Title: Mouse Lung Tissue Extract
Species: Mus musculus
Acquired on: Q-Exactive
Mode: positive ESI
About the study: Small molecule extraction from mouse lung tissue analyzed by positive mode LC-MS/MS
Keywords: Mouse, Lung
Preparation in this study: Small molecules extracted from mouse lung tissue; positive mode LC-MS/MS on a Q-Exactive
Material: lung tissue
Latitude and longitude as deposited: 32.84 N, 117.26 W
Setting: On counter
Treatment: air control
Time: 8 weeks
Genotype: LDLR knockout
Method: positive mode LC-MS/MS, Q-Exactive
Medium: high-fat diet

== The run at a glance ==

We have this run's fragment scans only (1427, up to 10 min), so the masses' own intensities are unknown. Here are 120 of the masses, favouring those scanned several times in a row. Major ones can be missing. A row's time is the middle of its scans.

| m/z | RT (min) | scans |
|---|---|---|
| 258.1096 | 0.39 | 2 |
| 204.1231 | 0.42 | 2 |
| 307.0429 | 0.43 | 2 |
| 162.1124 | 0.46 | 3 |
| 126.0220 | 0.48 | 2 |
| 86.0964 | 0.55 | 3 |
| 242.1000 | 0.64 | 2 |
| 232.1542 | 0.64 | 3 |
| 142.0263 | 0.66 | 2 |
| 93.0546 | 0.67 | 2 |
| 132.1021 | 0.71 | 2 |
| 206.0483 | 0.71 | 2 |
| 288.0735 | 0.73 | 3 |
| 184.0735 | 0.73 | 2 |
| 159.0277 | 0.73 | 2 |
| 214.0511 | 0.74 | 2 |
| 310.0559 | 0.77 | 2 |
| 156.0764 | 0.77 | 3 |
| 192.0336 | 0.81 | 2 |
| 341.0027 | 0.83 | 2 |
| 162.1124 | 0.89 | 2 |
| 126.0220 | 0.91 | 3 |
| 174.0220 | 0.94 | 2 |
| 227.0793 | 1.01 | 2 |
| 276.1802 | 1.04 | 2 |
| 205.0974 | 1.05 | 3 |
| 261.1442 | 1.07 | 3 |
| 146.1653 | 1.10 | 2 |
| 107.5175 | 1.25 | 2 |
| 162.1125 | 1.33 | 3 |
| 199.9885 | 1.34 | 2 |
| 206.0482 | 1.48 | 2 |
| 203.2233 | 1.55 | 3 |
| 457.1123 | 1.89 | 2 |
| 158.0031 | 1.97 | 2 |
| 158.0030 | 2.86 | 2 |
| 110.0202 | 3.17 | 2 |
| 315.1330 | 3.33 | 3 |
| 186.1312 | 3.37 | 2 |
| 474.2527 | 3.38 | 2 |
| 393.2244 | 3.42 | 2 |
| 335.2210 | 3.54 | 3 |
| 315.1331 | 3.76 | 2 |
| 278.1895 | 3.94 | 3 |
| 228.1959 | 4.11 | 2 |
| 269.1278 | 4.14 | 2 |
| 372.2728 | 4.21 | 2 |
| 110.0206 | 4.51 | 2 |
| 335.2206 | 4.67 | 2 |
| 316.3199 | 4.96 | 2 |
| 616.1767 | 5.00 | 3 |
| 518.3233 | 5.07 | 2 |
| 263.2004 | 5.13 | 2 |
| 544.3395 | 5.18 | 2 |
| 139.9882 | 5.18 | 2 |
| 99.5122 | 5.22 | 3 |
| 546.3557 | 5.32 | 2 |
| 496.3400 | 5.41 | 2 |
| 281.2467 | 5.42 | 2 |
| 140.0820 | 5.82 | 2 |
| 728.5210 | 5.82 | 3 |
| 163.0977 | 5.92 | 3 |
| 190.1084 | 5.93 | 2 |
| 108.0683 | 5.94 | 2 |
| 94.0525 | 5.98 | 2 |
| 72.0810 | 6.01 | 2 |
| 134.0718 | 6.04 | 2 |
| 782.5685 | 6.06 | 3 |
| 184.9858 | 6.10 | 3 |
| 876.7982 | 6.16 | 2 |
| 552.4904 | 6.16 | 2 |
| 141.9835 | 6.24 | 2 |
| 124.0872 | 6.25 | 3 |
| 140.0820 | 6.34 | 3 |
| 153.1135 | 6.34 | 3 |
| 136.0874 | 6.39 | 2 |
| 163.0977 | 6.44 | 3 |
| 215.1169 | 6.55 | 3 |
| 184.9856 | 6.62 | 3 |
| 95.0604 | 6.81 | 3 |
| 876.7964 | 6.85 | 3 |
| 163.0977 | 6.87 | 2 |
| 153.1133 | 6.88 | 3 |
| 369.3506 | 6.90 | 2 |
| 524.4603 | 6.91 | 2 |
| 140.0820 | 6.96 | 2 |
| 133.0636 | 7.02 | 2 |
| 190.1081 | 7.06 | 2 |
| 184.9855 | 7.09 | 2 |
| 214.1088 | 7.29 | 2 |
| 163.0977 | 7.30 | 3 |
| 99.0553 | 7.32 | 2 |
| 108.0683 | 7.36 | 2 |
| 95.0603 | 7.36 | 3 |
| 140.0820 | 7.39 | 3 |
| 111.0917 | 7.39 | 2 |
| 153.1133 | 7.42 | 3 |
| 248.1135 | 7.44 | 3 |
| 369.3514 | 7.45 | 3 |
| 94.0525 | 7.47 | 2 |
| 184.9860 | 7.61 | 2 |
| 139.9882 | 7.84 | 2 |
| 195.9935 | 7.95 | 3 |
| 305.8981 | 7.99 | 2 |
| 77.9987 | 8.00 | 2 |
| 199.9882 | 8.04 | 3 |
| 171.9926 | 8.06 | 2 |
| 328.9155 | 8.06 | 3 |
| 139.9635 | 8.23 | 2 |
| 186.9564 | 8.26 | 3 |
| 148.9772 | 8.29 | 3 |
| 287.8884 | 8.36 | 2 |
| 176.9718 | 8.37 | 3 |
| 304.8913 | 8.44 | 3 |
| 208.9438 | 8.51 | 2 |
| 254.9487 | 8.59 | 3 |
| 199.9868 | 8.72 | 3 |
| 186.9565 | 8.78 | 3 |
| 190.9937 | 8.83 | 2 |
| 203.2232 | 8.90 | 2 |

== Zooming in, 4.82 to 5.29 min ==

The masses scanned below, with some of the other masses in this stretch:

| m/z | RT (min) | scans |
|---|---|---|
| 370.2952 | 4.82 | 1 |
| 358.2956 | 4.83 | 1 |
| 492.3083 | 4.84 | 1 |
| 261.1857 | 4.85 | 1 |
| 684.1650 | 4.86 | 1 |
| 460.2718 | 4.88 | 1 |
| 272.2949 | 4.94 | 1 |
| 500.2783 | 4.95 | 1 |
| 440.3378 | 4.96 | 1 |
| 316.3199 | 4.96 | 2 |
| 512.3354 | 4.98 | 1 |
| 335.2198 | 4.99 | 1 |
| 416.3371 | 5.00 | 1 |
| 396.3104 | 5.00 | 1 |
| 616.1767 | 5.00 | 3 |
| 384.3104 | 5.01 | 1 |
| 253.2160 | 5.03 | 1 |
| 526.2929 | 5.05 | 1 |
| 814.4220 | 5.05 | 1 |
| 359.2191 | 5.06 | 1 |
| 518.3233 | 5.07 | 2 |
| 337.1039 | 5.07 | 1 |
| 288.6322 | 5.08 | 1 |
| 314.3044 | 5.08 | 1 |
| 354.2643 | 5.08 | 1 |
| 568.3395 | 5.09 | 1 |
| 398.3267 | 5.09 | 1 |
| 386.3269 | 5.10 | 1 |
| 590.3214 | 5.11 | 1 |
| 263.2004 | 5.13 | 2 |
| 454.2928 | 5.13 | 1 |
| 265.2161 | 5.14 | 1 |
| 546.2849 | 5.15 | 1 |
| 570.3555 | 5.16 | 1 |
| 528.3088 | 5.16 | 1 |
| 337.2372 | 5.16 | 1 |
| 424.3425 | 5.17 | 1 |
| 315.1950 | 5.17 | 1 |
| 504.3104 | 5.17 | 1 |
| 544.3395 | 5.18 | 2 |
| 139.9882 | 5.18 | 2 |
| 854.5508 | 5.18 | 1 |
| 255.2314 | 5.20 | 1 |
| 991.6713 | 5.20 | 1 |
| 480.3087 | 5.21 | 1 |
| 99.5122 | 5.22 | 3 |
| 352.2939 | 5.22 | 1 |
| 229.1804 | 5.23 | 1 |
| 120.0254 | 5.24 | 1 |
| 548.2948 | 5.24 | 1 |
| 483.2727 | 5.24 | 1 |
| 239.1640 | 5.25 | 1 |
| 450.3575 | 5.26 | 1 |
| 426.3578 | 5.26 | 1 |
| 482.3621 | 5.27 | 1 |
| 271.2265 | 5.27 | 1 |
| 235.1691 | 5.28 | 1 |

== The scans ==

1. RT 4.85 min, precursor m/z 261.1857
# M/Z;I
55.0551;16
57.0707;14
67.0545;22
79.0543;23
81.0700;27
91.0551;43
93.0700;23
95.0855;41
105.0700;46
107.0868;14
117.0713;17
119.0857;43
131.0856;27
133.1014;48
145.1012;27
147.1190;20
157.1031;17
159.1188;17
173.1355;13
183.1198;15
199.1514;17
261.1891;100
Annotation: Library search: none. Formula candidates: C17H25O2+ 0.84. If C17H25O2+: peaks explained: 145.1012 C11H13+, 133.1014 C10H13+, 131.0856 C10H11+, 119.0857 C9H11+, 105.0700 C8H9+, 95.0855 C7H11+, 93.0700 C7H9+, 91.0551 C7H7+, 81.0700 C6H9+, 79.0543 C6H7+, 67.0545 C5H7+, 57.0707 C4H9+, 55.0551 C4H7+.

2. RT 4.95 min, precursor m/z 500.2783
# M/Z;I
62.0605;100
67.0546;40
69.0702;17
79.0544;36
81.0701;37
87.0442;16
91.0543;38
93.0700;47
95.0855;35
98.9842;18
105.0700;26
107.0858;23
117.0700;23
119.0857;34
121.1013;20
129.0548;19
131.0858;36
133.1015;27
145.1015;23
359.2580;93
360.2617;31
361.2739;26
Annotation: Lipid: LPE 20:5 (C25H42NO7P, [M+H]+). The chain is known only by its carbons and double bonds.
Fragment ions: 62.0605 C2H8NO+ | 67.0546 C5H7+ | 69.0702 C5H9+ | 79.0544 C6H7+ | 81.0701 C6H9+ | 87.0442 C4H7O2+ | 91.0543 C7H7+ | 93.0700 C7H9+ | 95.0855 C7H11+ | 98.9842 H4O4P+ | 105.0700 C8H9+ | 107.0858 C8H11+ | 117.0700 C9H9+ | 119.0857 C9H11+ | 121.1013 C9H13+ | 129.0548 C6H9O3+ | 131.0858 C10H11+ | 133.1015 C10H13+ | 145.1015 C11H13+ | 359.2580 C23H35O3+ | 361.2739 C23H37O3+

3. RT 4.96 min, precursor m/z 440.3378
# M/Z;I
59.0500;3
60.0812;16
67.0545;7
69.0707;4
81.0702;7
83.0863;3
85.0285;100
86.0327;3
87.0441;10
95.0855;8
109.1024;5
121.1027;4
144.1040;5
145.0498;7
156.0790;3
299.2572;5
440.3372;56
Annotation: [M+H]+ of CAR 18:2;O, C25H45NO5 (rule-based lipid annotation). The places of the oxygens and of any double bond are not determined.
Fragment ions: 60.0812 C3H10N+ | 67.0545 C5H7+ | 69.0707 C5H9+ | 81.0702 C6H9+ | 85.0285 C4H5O2+ | 87.0441 C4H7O2+ | 95.0855 C7H11+ | 109.1024 C8H13+ | 145.0498 C6H9O4+ | 299.2572 C18H35O3+ | 440.3372 precursor

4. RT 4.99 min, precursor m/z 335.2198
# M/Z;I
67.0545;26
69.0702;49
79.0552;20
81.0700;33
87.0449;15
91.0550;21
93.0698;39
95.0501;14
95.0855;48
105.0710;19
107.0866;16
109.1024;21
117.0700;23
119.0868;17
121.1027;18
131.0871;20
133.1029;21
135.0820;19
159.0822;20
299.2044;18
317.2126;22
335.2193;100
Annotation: Composition C20H31O4+; not identified further. Confidence 1.00.
Fragment ions: 67.0545 C5H7+ | 69.0702 C5H9+ | 79.0552 C6H7+ | 81.0700 C6H9+ | 87.0449 C4H7O2+ | 91.0550 C7H7+ | 93.0698 C7H9+ | 95.0501 C6H7O+ | 95.0855 C7H11+ | 105.0710 C8H9+ | 107.0866 C8H11+ | 109.1024 C8H13+ | 117.0700 C9H9+ | 119.0868 C9H11+ | 317.2126 C20H29O3+ (H2O lost) | 335.2193 precursor

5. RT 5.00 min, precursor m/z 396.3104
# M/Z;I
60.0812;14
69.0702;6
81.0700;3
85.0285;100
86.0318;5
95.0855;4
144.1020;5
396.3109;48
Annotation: Composition C23H42NO4+; not identified further. Confidence 1.00. Class: Fatty Acyls.
Fragment ions: 60.0812 C3H10N+ | 69.0702 C5H9+ | 85.0285 C4H5O2+ | 95.0855 C7H11+ | 144.1020 C7H14NO2+ | 396.3109 precursor

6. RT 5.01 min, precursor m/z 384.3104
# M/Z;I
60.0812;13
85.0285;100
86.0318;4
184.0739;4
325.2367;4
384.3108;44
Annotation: Fragments are those of a acylcarnitine. Mass fits CAR 15:1, C22H41NO4, as [M+H]+. The chain is known only by its carbons and double bonds.
Fragment ions: 60.0812 C3H10N+ | 85.0285 C4H5O2+ | 325.2367 C19H33O4+ (C3H9N lost) | 384.3108 precursor

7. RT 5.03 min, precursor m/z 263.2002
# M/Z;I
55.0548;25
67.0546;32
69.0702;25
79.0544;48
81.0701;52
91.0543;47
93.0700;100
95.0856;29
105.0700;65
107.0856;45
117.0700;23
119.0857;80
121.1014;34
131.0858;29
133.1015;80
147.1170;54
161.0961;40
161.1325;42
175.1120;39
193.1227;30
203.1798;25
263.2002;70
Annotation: Composition C17H27O2+; not identified further. Confidence 1.00.
Fragment ions: 55.0548 C4H7+ | 67.0546 C5H7+ | 69.0702 C5H9+ | 79.0544 C6H7+ | 81.0701 C6H9+ | 91.0543 C7H7+ | 93.0700 C7H9+ | 95.0856 C7H11+ | 105.0700 C8H9+ | 107.0856 C8H11+ | 117.0700 C9H9+ | 119.0857 C9H11+ | 121.1014 C9H13+ | 131.0858 C10H11+ | 133.1015 C10H13+ | 147.1170 C11H15+ | 161.0961 C11H13O+ | 161.1325 C12H17+ | 175.1120 C12H15O+ (C5H12O lost) | 193.1227 C12H17O2+ (C5H10 lost) | 203.1798 C15H23+ (C2H4O2 lost) | 263.2002 precursor

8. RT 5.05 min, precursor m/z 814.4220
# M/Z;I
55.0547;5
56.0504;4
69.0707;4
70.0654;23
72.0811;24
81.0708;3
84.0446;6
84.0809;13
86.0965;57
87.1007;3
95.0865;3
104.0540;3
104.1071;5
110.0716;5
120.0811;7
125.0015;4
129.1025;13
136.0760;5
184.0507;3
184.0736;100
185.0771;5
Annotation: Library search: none. Formula: undetermined. Small ions: 120.0811 C8H10N+, 104.1071 C5H14NO+, 86.0965 C5H12N+, 84.0809 C5H10N+, 84.0446 C4H6NO+, 72.0811 C4H10N+, 70.0654 C4H8N+. Possible markers: 70.0654 (proline immonium).

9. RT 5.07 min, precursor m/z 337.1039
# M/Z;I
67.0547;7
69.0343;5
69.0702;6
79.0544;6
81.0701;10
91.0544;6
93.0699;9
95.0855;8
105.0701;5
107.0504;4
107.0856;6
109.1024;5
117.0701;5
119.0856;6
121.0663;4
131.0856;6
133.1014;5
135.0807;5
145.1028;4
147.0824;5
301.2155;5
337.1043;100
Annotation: Tentative composition C15H22KO6+. Confidence 0.54.
Fragment ions: 67.0547 C5H7+ | 69.0343 C4H5O+ | 69.0702 C5H9+ | 79.0544 C6H7+ | 81.0701 C6H9+ | 91.0544 C7H7+ | 93.0699 C7H9+ | 95.0855 C7H11+ | 105.0701 C8H9+ | 107.0856 C8H11+ | 109.1024 C8H13+ | 117.0701 C9H9+ | 119.0856 C9H11+ | 131.0856 C10H11+ | 133.1014 C10H13+ | 135.0807 C9H11O+ | 337.1043 precursor

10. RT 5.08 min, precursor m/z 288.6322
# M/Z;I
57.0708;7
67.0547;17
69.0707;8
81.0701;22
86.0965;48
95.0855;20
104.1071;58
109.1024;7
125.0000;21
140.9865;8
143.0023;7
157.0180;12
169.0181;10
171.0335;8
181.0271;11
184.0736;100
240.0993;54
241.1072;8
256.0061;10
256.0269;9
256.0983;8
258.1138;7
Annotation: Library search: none. Formula: undetermined. Small ions: 86.0965 C5H12N+, 81.0701 C6H9+, 69.0707 C5H9+, 67.0547 C5H7+, 57.0708 C4H9+.

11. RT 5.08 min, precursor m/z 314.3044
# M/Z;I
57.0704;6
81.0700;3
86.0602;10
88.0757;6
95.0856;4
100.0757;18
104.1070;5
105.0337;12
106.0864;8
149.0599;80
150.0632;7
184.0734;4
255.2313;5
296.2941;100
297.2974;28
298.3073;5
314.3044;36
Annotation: Likely formula C19H39NO2 ([M+H]+, ion C19H40NO2+).

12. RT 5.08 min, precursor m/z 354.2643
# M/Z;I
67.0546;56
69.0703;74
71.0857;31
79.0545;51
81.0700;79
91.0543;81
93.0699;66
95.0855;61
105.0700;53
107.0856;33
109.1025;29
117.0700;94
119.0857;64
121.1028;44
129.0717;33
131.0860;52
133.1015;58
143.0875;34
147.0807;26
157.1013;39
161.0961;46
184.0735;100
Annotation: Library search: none. Formula: undetermined. Small ions: 133.1015 C10H13+, 131.0860 C10H11+, 119.0857 C9H11+, 117.0700 C9H9+, 107.0856 C8H11+, 105.0700 C8H9+, 95.0855 C7H11+, 93.0699 C7H9+, 91.0543 C7H7+, 81.0700 C6H9+, 79.0545 C6H7+, 71.0857 C5H11+, 69.0703 C5H9+, 67.0546 C5H7+. Possible markers: 91.0543 (benzyl or tropylium).

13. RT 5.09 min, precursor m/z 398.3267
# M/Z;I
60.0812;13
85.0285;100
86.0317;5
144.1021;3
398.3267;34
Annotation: Composition C23H44NO4+; not identified further. Confidence 1.00. Class: Fatty Acyls.
Fragment ions: 60.0812 C3H10N+ | 85.0285 C4H5O2+ | 398.3267 precursor

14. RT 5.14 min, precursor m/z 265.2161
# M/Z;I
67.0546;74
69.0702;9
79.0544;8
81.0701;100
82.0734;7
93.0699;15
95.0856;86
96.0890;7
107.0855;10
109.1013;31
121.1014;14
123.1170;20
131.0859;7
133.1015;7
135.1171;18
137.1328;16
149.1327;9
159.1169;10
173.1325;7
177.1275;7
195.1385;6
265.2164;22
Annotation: Composition C17H29O2+; not identified further. Confidence 1.00.
Fragment ions: 67.0546 C5H7+ | 69.0702 C5H9+ | 79.0544 C6H7+ | 81.0701 C6H9+ | 93.0699 C7H9+ | 95.0856 C7H11+ | 107.0855 C8H11+ | 109.1013 C8H13+ | 121.1014 C9H13+ | 123.1170 C9H15+ | 131.0859 C10H11+ | 133.1015 C10H13+ | 135.1171 C10H15+ | 137.1328 C10H17+ | 149.1327 C11H17+ | 177.1275 C12H17O+ (C5H12O lost) | 195.1385 C12H19O2+ (C5H10 lost) | 265.2164 precursor

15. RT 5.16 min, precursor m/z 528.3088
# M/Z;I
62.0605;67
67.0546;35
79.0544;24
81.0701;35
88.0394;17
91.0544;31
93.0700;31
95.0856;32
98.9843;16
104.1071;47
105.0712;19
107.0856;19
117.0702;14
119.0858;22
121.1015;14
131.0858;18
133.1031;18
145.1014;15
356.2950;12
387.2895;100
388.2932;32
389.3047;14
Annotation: Tentative composition C27H47NO7P+. Confidence 0.65.
Fragment ions: 62.0605 C2H8NO+ | 67.0546 C5H7+ | 79.0544 C6H7+ | 81.0701 C6H9+ | 88.0394 C3H6NO2+ | 91.0544 C7H7+ | 93.0700 C7H9+ | 95.0856 C7H11+ | 98.9843 H4O4P+ | 104.1071 C5H14NO+ | 107.0856 C8H11+ | 117.0702 C9H9+ | 119.0858 C9H11+ | 121.1015 C9H13+ | 131.0858 C10H11+ | 145.1014 C11H13+ | 356.2950 C24H38NO+ | 387.2895 C25H39O3+ | 389.3047 C25H41O3+

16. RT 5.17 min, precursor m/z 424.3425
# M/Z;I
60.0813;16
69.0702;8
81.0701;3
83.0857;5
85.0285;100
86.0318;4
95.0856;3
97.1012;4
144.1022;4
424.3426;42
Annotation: Composition C25H46NO4+; not identified further. Confidence 1.00. Class: Fatty Acyls.
Fragment ions: 60.0813 C3H10N+ | 69.0702 C5H9+ | 83.0857 C6H11+ | 85.0285 C4H5O2+ | 424.3426 precursor

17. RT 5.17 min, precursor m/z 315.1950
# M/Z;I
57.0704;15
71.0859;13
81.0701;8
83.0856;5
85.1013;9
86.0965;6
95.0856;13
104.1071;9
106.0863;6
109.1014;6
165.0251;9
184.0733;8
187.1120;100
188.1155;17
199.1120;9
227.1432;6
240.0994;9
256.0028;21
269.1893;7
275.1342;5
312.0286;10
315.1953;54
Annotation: Tentatively CC(C)c1ccc2c(c1)C(=O)CC1C(C)(C(=O)O)CCCC21C (C20H26O3, [M+H]+). Confidence 0.51. Class: Prenol lipids.
Fragment ions: 57.0704 C4H9+ | 71.0859 C5H11+ | 81.0701 C6H9+ | 83.0856 C6H11+ | 85.1013 C6H13+ | 95.0856 C7H11+ | 109.1014 C8H13+ | 187.1120 C13H15O+ | 199.1120 C14H15O+ | 227.1432 C16H19O+ (C4H8O2 lost) | 269.1893 C19H25O+ (CH2O2 lost) | 315.1953 precursor
Possible structures for C20H26O3 [M+H]+ (probability): CC(C)c1ccc2c(c1)C(=O)CC1C(C)(C(=O)O)CCCC21C (0.51) | CC(C)c1ccc2c(c1)C(=O)CC1C(C)(OC=O)CCCC21C (0.08) | CC(C)c1ccc2c(c1)C(=O)CC1(C)C(C(=O)O)CCCC21C (0.05) | other (0.36)

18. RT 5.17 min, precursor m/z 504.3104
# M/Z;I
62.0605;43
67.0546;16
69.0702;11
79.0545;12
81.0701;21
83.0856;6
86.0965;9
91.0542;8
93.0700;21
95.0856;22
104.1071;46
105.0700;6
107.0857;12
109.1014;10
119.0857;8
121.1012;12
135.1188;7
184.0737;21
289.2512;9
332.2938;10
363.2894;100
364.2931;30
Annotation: Composition C25H47NO7P+; not identified further. Confidence 1.00. Class: Glycerophospholipids.
Fragment ions: 62.0605 C2H8NO+ | 67.0546 C5H7+ | 69.0702 C5H9+ | 79.0545 C6H7+ | 81.0701 C6H9+ | 83.0856 C6H11+ | 86.0965 C5H12N+ | 91.0542 C7H7+ | 93.0700 C7H9+ | 95.0856 C7H11+ | 104.1071 C5H14NO+ | 105.0700 C8H9+ | 107.0857 C8H11+ | 109.1014 C8H13+ | 119.0857 C9H11+ | 121.1012 C9H13+ | 184.0737 C5H15NO4P+ | 289.2512 C20H33O+ | 332.2938 C22H38NO+ | 363.2894 C23H39O3+

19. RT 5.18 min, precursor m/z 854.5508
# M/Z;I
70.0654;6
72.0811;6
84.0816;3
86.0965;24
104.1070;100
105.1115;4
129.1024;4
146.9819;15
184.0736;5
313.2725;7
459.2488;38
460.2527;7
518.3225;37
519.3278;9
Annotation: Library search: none. Formula: undetermined. Small ions: 104.1070 C5H14NO+, 86.0965 C5H12N+, 72.0811 C4H10N+, 70.0654 C4H8N+. Possible markers: 104.1070 (choline).

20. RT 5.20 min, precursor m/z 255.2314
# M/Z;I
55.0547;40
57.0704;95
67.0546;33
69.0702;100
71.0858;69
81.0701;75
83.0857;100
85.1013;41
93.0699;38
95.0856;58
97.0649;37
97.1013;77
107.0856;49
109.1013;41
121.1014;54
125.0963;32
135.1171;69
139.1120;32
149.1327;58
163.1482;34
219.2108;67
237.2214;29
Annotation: Composition C16H31O2+; not identified further. Confidence 1.00. Class: Fatty Acyls.
Fragment ions: 55.0547 C4H7+ | 57.0704 C4H9+ | 67.0546 C5H7+ | 69.0702 C5H9+ | 71.0858 C5H11+ | 81.0701 C6H9+ | 83.0857 C6H11+ | 85.1013 C6H13+ | 93.0699 C7H9+ | 95.0856 C7H11+ | 97.0649 C6H9O+ | 97.1013 C7H13+ | 107.0856 C8H11+ | 109.1013 C8H13+ | 121.1014 C9H13+ | 125.0963 C8H13O+ | 135.1171 C10H15+ | 139.1120 C9H15O+ | 219.2108 C16H27+ (2 H2O lost) | 237.2214 C16H29O+ (H2O lost)

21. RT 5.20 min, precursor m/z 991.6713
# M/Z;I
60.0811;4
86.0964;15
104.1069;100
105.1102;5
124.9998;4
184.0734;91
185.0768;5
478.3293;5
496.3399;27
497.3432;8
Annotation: Composition C48H101N2O14P2+; not identified further. Confidence 0.98. Class: Glycerophospholipids.
Fragment ions: 60.0811 C3H10N+ | 86.0964 C5H12N+ | 104.1069 C5H14NO+ | 184.0734 C5H15NO4P+

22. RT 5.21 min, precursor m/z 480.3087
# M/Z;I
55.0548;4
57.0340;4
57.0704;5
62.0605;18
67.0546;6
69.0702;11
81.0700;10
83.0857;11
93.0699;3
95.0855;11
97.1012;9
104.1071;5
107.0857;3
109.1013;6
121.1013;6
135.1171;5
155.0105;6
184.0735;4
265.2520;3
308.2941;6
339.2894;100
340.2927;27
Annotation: Lipid: LPE 18:1 (C23H46NO7P, [M+H]+).
Fragment ions: 57.0704 C4H9+ | 62.0605 C2H8NO+ | 67.0546 C5H7+ | 69.0702 C5H9+ | 81.0700 C6H9+ | 83.0857 C6H11+ | 95.0855 C7H11+ | 97.1012 C7H13+ | 109.1013 C8H13+ | 121.1013 C9H13+ | 135.1171 C10H15+ | 155.0105 C3H8O5P+ | 308.2941 C20H38NO+ | 339.2894 C21H39O3+

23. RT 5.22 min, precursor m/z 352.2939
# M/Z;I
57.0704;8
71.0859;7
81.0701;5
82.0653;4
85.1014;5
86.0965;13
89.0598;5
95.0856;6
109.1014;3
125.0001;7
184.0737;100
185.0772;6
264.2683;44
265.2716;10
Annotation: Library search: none. Formula: undetermined. Small ions: 95.0856 C7H11+, 89.0598 C4H9O2+, 86.0965 C5H12N+, 71.0859 C5H11+, 57.0704 C4H9+.

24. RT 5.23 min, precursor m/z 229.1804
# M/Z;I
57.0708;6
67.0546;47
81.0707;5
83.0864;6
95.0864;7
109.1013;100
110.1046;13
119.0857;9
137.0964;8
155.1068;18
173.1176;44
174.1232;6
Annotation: Likely formula C13H24O3 ([M+H]+, ion C13H25O3+). Confidence 0.96.
Fragment ions: 57.0708 C4H9+ | 67.0546 C5H7+ | 81.0707 C6H9+ | 83.0864 C6H11+ | 95.0864 C7H11+ | 109.1013 C8H13+ | 119.0857 C9H11+ | 155.1068 C9H15O2+ (C4H10O lost) | 173.1176 C9H17O3+ (C4H8 lost)
Possible structures for C13H24O3 [M+H]+ (probability): butyl 8-oxononanoate, CCCCOC(=O)CCCCCCC(C)=O (0.11) | 5-(butoxymethyl)-3-butyloxolan-2-one, CCCCOCC1CC(CCCC)C(=O)O1 (0.03) | other (0.86)

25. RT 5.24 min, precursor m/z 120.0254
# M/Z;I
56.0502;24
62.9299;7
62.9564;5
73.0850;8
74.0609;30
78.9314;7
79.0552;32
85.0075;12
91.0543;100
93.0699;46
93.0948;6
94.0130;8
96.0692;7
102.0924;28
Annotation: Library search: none. Formula: undetermined.

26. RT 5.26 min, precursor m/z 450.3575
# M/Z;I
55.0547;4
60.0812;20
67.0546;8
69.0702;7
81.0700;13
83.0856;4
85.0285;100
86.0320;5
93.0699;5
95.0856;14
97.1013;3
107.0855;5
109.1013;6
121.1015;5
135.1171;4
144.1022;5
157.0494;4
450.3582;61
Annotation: Composition C27H48NO4+; not identified further. Confidence 1.00. Class: Fatty Acyls.
Fragment ions: 60.0812 C3H10N+ | 67.0546 C5H7+ | 69.0702 C5H9+ | 81.0700 C6H9+ | 85.0285 C4H5O2+ | 93.0699 C7H9+ | 95.0856 C7H11+ | 107.0855 C8H11+ | 109.1013 C8H13+ | 121.1015 C9H13+ | 144.1022 C7H14NO2+ | 157.0494 C7H9O4+ | 450.3582 precursor

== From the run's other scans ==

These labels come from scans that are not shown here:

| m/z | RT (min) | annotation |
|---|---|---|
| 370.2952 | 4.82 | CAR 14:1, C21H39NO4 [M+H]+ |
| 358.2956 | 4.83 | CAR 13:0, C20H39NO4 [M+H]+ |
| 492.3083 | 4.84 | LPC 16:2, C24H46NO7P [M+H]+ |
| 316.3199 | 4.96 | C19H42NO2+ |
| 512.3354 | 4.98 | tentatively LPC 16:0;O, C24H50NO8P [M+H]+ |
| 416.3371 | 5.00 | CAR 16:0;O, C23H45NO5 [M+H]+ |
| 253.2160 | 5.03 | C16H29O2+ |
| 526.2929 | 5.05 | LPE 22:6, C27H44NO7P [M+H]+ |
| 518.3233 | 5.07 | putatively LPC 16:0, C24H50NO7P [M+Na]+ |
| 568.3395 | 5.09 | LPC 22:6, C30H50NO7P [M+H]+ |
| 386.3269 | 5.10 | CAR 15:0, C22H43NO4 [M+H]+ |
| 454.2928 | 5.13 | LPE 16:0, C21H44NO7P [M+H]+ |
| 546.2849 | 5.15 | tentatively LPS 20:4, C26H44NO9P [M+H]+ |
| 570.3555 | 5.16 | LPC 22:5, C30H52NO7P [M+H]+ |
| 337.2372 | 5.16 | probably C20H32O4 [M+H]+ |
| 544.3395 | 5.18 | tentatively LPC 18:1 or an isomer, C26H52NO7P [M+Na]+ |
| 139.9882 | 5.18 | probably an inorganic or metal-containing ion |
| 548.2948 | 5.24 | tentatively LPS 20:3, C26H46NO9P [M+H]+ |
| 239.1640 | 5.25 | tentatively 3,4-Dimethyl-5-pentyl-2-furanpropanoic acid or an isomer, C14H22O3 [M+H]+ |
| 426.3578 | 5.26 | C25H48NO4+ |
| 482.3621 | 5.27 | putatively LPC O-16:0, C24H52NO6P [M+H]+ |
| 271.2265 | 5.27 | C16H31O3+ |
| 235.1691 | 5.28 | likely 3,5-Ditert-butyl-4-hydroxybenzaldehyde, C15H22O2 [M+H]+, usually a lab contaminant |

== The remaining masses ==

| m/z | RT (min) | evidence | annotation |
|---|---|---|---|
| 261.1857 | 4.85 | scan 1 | unlabelled |
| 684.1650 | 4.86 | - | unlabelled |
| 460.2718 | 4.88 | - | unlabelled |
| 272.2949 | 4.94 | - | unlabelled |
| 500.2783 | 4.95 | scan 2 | LPE 20:5, C25H42NO7P [M+H]+ |
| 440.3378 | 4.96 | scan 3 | CAR 18:2;O, C25H45NO5 [M+H]+ |
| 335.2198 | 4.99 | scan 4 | C20H31O4+ |
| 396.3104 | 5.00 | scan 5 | C23H42NO4+ |
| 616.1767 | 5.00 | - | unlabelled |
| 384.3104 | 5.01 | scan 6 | CAR 15:1, C22H41NO4 [M+H]+ |
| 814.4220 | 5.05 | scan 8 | unlabelled |
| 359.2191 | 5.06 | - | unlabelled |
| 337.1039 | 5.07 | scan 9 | tentatively C15H22KO6+ |
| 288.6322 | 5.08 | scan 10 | unlabelled |
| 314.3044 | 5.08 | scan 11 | probably C19H39NO2 [M+H]+ |
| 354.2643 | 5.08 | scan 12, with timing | probably [M+NH4]+ of the molecule that gives 337.2372 (C20H32O4) |
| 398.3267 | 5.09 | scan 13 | C23H44NO4+ |
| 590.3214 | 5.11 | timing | probably [M+Na]+ of the molecule that gives 568.3395 (LPC 22:6) |
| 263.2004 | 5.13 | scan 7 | C17H27O2+ |
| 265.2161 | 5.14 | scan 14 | C17H29O2+ |
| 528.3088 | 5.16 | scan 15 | tentatively C27H47NO7P+ |
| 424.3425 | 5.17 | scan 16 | C25H46NO4+ |
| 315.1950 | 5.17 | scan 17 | tentatively CC(C)c1ccc2c(c1)C(=O)CC1C(C)(C(=O)O)CCCC21C, C20H26O3 [M+H]+ |
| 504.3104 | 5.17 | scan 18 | C25H47NO7P+ |
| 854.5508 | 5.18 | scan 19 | unlabelled |
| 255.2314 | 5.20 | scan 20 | C16H31O2+ |
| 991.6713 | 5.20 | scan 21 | C48H101N2O14P2+ |
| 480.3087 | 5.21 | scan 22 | LPE 18:1, C23H46NO7P [M+H]+ |
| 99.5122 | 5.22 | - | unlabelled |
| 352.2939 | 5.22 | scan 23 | unlabelled |
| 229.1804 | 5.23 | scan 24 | probably C13H24O3 [M+H]+ |
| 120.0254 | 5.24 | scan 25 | unlabelled |
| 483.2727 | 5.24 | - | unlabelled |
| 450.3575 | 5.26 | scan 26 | C27H48NO4+ |

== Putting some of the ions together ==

- At 5.09 min, 2 masses probably come from one molecule, LPC 22:6 (C30H50NO7P): 568.3395 [M+H]+ and 590.3214 [M+Na]+.
- At 5.16 min, 2 masses probably come from one molecule, C20H32O4: 337.2372 [M+H]+ and 354.2643 [M+NH4]+.